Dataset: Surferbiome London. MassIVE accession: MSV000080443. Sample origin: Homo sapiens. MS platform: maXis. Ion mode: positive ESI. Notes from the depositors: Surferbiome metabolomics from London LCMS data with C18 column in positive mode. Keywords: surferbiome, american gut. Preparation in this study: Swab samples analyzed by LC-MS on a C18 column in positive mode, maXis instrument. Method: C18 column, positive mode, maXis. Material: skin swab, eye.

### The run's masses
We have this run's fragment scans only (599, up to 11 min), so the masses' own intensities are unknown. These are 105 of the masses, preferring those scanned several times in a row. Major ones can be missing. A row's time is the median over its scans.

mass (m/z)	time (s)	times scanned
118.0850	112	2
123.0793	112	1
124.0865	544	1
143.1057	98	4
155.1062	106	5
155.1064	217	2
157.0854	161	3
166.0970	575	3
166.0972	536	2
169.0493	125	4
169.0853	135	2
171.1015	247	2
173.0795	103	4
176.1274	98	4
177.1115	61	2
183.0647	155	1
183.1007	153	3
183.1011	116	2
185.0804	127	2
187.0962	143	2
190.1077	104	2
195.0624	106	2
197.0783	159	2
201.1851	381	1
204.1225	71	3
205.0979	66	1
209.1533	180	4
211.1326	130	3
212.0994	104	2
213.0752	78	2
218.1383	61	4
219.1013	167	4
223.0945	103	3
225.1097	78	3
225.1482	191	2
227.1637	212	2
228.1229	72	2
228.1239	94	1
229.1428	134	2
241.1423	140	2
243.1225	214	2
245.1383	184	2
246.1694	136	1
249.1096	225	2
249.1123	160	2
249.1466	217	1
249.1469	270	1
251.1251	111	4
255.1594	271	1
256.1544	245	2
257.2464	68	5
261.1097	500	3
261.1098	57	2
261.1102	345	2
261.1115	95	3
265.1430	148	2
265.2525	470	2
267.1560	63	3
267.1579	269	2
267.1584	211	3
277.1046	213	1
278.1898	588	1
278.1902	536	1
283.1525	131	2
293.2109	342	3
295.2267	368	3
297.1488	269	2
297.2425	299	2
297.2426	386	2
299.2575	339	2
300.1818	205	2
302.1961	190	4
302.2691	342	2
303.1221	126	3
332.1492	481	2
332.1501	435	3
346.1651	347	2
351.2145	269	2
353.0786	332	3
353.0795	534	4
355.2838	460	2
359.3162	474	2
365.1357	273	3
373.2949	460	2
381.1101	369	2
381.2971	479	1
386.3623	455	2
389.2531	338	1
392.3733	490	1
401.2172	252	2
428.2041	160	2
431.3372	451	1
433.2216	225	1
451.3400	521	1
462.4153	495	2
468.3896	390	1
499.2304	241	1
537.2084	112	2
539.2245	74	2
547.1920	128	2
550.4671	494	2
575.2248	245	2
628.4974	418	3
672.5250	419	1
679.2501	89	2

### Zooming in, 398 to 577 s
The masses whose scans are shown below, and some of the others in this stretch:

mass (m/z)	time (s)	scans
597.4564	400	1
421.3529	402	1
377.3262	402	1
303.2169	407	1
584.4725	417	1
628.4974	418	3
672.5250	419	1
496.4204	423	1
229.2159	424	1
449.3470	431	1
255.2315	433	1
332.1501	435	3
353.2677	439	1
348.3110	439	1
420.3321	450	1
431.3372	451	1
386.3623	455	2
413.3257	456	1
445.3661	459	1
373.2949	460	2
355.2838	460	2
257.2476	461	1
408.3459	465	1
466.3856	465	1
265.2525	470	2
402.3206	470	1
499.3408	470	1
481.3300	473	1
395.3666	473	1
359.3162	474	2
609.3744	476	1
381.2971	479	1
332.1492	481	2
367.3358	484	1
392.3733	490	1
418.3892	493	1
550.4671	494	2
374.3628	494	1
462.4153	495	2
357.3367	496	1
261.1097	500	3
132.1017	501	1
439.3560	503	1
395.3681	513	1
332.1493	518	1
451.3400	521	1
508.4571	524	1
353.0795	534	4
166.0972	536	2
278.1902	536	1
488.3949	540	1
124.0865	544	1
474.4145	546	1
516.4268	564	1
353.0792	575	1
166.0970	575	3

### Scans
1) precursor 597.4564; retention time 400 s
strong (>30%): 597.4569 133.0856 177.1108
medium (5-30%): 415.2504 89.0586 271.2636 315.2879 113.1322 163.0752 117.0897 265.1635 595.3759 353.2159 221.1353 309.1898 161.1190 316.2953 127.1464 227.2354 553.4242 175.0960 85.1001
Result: C31H65O10+; most likely C31H64O10 as [M+H]+. No structure assigned. Confidence 0.82.
Annotated peaks: m/z 85.1001 C6H13+ | m/z 89.0586 C4H9O2+ | m/z 113.1322 C8H17+ | m/z 117.0897 C6H13O2+ | m/z 133.0856 C6H13O3+ | m/z 163.0752 C10H11O2+ | m/z 175.0960 C8H15O4+ | m/z 177.1108 C8H17O4+ | m/z 227.2354 C15H31O+ | m/z 265.1635 C12H25O6+ | m/z 271.2636 C17H35O2+ | m/z 309.1898 C14H29O7+ | m/z 315.2879 C19H39O3+ | m/z 353.2159 C16H33O8+ | m/z 415.2504 C18H39O10+ | m/z 597.4569 C31H65O10+ precursor
Ranked candidates for C31H64O10 [M+H]+: 0.35 CCCCCCCCCCCCCOCCOCCOCCOCCOCCOCCOCCOCCOCCO | 0.04 CCCCCCCCCCC(C)COCCOCCOCCOCCOCCOCCOCCOCCOCCO | 0.04 CC(C)CCCCCCCCCCOCCOCCOCCOCCOCCOCCOCCOCCOCCO | 0.03 CCCCCCCC(CCCCC)OCCOCCOCCOCCOCCOCCOCCOCCOCCO | 0.54 something else

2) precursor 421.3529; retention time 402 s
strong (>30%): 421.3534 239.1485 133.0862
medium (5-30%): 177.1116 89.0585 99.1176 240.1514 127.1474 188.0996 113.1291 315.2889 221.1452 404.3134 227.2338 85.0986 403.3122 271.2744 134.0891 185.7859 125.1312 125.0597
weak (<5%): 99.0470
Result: C23H49O6+; most likely C23H48O6 as [M+H]+. No structure assigned. Confidence 0.91. Likely class: Organooxygen compounds.
Annotated peaks: m/z 125.0597 C7H9O2+ | m/z 125.1312 C9H17+ | m/z 127.1474 C9H19+ | m/z 239.1485 C10H23O6+ | m/z 315.2889 C19H39O3+ | m/z 421.3534 C23H49O6+ precursor
Ranked candidates for C23H48O6 [M+H]+: 0.46 2-[2-[2-[2-(2-tridecoxyethoxy)ethoxy]ethoxy]ethoxy]ethanol, CCCCCCCCCCCCCOCCOCCOCCOCCOCCO | 0.04 CC(C)CC(C)CC(C)CC(C)COCCOCCOCCOCCOCCO | 0.03 CC(C)CC(C)CCCC(C)CCOCCOCCOCCOCCOCCO | 0.47 something else

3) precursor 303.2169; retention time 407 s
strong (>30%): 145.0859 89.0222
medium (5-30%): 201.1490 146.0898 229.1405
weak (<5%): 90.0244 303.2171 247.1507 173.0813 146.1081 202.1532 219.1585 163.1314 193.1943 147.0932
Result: C16H31O5+; most likely C16H30O5 as [M+H]+. No structure assigned. Confidence 0.96.
Annotated peaks: m/z 89.0222 C3H5O3+ | m/z 145.0859 C7H13O3+ | m/z 201.1490 C11H21O3+ | m/z 303.2171 C16H31O5+ precursor
Ranked candidates for C16H30O5 [M+H]+: 0.50 dibutyl 2-butoxybutanedioate, CCCCOC(=O)CC(OCCCC)C(=O)OCCCC | 0.15 bis(2-methylpropyl) 2-(2-methylpropoxy)butanedioate, CC(C)COC(=O)CC(OCC(C)C)C(=O)OCC(C)C | 0.35 something else

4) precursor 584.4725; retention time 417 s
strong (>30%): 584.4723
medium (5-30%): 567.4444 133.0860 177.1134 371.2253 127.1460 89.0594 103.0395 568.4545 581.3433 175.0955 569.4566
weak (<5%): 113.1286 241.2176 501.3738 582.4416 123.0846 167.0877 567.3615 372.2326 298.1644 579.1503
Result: Tentative composition C30H66NO9+.

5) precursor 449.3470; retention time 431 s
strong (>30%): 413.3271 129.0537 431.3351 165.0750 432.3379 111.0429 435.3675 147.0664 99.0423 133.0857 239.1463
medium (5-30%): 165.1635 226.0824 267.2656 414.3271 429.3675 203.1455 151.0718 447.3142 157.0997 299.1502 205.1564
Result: Tentative composition C24H49O7+.

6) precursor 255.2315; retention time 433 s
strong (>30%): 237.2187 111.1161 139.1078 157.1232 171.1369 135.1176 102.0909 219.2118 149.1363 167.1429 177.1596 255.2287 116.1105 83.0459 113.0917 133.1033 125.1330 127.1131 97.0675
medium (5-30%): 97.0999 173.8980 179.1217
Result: Composition C16H31O2+; not identified further. Much of the strong signal is not assigned to this ion.

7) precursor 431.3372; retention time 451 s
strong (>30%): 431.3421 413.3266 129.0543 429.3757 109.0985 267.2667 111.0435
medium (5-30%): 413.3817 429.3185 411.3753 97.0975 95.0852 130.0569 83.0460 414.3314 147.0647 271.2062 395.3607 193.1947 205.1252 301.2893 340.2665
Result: Low-mass fragments fit 129.0543 C6H9O3+, 95.0852 C7H11+.

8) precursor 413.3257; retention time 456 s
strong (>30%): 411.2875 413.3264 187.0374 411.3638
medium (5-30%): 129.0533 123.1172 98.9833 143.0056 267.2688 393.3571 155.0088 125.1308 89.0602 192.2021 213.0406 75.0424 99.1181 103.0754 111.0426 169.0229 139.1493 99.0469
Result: Low-mass fragments fit 169.0229 C6H5N2O4+, 123.1172 C9H15+, 103.0754 C5H11O2+, 89.0602 C4H9O2+.

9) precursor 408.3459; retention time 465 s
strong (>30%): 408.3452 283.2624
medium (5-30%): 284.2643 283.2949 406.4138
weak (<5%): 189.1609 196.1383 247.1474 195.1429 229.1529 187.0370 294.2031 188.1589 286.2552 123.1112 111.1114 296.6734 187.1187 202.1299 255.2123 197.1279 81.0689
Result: Tentative composition C23H47NNaO3+. Another ion of the same compound would help confirm this. Confidence 0.71.
Annotated peaks: m/z 81.0689 C6H9+ | m/z 283.2624 C18H35O2+ | m/z 294.2031 C15H29NNaO3+ | m/z 408.3452 C23H47NNaO3+ precursor

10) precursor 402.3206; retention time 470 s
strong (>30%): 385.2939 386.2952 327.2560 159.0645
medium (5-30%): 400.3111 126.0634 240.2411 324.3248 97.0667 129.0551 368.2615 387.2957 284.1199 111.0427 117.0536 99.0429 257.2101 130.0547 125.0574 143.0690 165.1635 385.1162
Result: Low-mass fragments fit 165.1635 C12H21+, 129.0551 C6H9O3+, 117.0536 C5H9O3+.

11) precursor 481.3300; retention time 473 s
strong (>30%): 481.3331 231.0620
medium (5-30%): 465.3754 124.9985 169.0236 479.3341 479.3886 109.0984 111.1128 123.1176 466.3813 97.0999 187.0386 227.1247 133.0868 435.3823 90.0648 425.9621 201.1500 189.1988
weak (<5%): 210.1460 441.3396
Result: Low-mass fragments fit 169.0236 C6H5N2O4+, 97.0999 C7H13+.

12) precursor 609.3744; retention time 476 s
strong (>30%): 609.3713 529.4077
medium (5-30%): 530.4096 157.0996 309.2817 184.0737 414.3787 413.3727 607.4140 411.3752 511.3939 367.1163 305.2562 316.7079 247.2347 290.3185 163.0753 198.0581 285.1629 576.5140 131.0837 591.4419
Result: Losses from the precursor: HPO3 to 529.4077, H3PO4 to 511.3939.

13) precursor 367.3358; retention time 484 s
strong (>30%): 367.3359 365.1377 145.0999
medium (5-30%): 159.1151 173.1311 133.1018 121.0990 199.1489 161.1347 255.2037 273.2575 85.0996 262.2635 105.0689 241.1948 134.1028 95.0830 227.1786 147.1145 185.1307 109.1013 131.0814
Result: Composition C27H43+; not identified further.

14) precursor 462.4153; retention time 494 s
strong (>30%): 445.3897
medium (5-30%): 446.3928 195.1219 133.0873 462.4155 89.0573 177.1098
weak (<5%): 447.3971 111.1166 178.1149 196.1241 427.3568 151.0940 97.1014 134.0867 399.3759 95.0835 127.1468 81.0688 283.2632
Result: Tentatively 2-[2-[2-(2-octadec-9-enoxyethoxy)ethoxy]ethoxy]ethanol, CCCCCCCCC=CCCCCCCCCOCCOCCOCCOCCO or a related isomer (C26H52O5, [M+NH4]+). Confidence 0.64.
Annotated peaks: m/z 111.1166 C8H15+ | m/z 195.1219 C8H19O5+ | m/z 445.3897 C26H53O5+ | m/z 462.4155 C26H56NO5+ precursor

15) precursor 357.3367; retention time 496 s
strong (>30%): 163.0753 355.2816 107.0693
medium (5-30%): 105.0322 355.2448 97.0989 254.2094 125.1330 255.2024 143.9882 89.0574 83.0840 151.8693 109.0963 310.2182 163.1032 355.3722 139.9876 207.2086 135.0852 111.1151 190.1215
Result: Tentative composition C22H45O3+. Much of the strong signal is not assigned to this ion.

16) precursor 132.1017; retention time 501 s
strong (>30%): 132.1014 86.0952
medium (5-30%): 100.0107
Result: C6H14NO2+; most likely C6H13NO2 as [M+H]+. No structure assigned. A better scan would help confirm this. Confidence 0.88.
Annotated peaks: m/z 86.0952 C5H12N+ | m/z 132.1014 C6H14NO2+ precursor
Ranked candidates for C6H13NO2 [M+H]+: 0.41 Leucine, CC(C)CC(N)C(=O)O | 0.08 Isoleucine, CCC(C)C(N)C(=O)O | 0.51 something else

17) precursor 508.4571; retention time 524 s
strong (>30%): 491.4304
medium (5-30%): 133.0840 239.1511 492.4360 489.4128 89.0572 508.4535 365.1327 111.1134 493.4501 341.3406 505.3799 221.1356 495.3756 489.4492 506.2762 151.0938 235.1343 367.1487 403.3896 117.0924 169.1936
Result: Tentative composition C28H62NO6+.

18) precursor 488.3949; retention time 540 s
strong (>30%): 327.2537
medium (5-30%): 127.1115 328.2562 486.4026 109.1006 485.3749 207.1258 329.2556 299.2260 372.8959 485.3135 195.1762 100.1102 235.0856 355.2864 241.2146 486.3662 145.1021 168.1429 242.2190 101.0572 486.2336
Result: Tentative composition C27H54NO6+.
Annotated peaks: m/z 109.1006 C8H13+ | m/z 127.1115 C8H15O+ | m/z 241.2146 C15H29O2+ | m/z 327.2537 C19H35O4+

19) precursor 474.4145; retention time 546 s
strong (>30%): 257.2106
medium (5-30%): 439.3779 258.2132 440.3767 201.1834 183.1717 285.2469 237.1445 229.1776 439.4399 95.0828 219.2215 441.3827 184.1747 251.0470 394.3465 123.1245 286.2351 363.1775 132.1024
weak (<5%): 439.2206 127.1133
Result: The fragments point to diacylglycerol: DG 12:0_12:0, C27H52O5, [M+NH4]+.
Annotated peaks: m/z 201.1834 C12H25O2+ | m/z 229.1776 C13H25O3+ | m/z 257.2106 C15H29O3+ | m/z 286.2351 C16H32NO3+ | m/z 439.3779 C27H51O4+

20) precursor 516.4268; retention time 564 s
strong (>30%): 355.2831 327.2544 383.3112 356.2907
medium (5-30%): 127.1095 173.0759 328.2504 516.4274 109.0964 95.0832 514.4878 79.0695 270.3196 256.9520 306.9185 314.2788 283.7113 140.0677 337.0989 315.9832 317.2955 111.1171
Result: Tentative composition C29H58NO6+.

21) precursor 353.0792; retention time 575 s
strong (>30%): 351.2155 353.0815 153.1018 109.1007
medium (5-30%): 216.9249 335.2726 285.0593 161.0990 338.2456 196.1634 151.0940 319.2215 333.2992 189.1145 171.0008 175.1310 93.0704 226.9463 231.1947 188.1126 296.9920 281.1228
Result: Low-mass fragments fit 153.1018 C8H13N2O+, 109.1007 C8H13+, 93.0704 C7H9+.

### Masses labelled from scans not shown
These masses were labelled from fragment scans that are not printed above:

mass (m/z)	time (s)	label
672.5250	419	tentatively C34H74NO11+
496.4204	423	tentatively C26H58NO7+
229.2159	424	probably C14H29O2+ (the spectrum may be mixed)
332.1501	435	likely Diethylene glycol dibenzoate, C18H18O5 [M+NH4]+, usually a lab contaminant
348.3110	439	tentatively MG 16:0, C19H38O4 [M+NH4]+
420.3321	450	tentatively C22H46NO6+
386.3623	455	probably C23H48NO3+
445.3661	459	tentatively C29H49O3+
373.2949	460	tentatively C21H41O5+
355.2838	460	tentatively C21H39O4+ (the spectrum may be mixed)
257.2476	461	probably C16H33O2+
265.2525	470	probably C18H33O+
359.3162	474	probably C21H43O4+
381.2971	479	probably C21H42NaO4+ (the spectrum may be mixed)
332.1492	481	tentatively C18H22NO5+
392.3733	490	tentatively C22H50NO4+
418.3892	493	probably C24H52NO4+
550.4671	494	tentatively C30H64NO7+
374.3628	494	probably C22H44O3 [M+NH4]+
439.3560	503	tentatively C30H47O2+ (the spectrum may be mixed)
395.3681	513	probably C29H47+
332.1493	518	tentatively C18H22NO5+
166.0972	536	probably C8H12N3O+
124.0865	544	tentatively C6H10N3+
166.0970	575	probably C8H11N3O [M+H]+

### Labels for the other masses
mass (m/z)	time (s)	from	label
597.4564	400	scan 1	probably C31H64O10 [M+H]+
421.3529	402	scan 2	probably C23H48O6 [M+H]+
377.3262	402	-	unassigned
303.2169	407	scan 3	probably C16H30O5 [M+H]+
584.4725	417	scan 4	tentatively C30H66NO9+
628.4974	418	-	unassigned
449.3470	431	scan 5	tentatively C24H49O7+
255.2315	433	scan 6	probably C16H31O2+ (the spectrum may be mixed)
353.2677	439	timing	probably [M+Na]+ of the molecule that gives 348.3110 (tentatively MG 16:0)
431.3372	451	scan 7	unassigned
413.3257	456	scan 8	unassigned
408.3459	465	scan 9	tentatively C23H47NNaO3+
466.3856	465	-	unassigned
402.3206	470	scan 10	unassigned
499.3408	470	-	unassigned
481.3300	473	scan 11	unassigned
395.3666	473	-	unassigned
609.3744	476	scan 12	unassigned
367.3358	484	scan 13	probably C27H43+
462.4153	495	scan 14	tentatively 2-[2-[2-(2-octadec-9-enoxyethoxy)ethoxy]ethoxy]ethanol or an isomer, C26H52O5 [M+NH4]+, usually a lab contaminant
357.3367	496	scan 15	tentatively C22H45O3+ (the spectrum may be mixed)
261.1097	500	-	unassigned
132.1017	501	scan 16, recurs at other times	probably C6H13NO2 [M+H]+ (perhaps background, or a peak's tail)
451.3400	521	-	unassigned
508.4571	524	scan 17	tentatively C28H62NO6+
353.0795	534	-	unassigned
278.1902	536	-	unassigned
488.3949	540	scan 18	tentatively C27H54NO6+
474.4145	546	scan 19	DG 12:0_12:0, C27H52O5 [M+NH4]+
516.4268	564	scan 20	tentatively C29H58NO6+
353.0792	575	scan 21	unassigned

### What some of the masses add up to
- At 439 s, 2 masses probably come from one molecule, tentatively MG 16:0 (C19H38O4): 348.3110 [M+NH4]+ and 353.2677 [M+Na]+.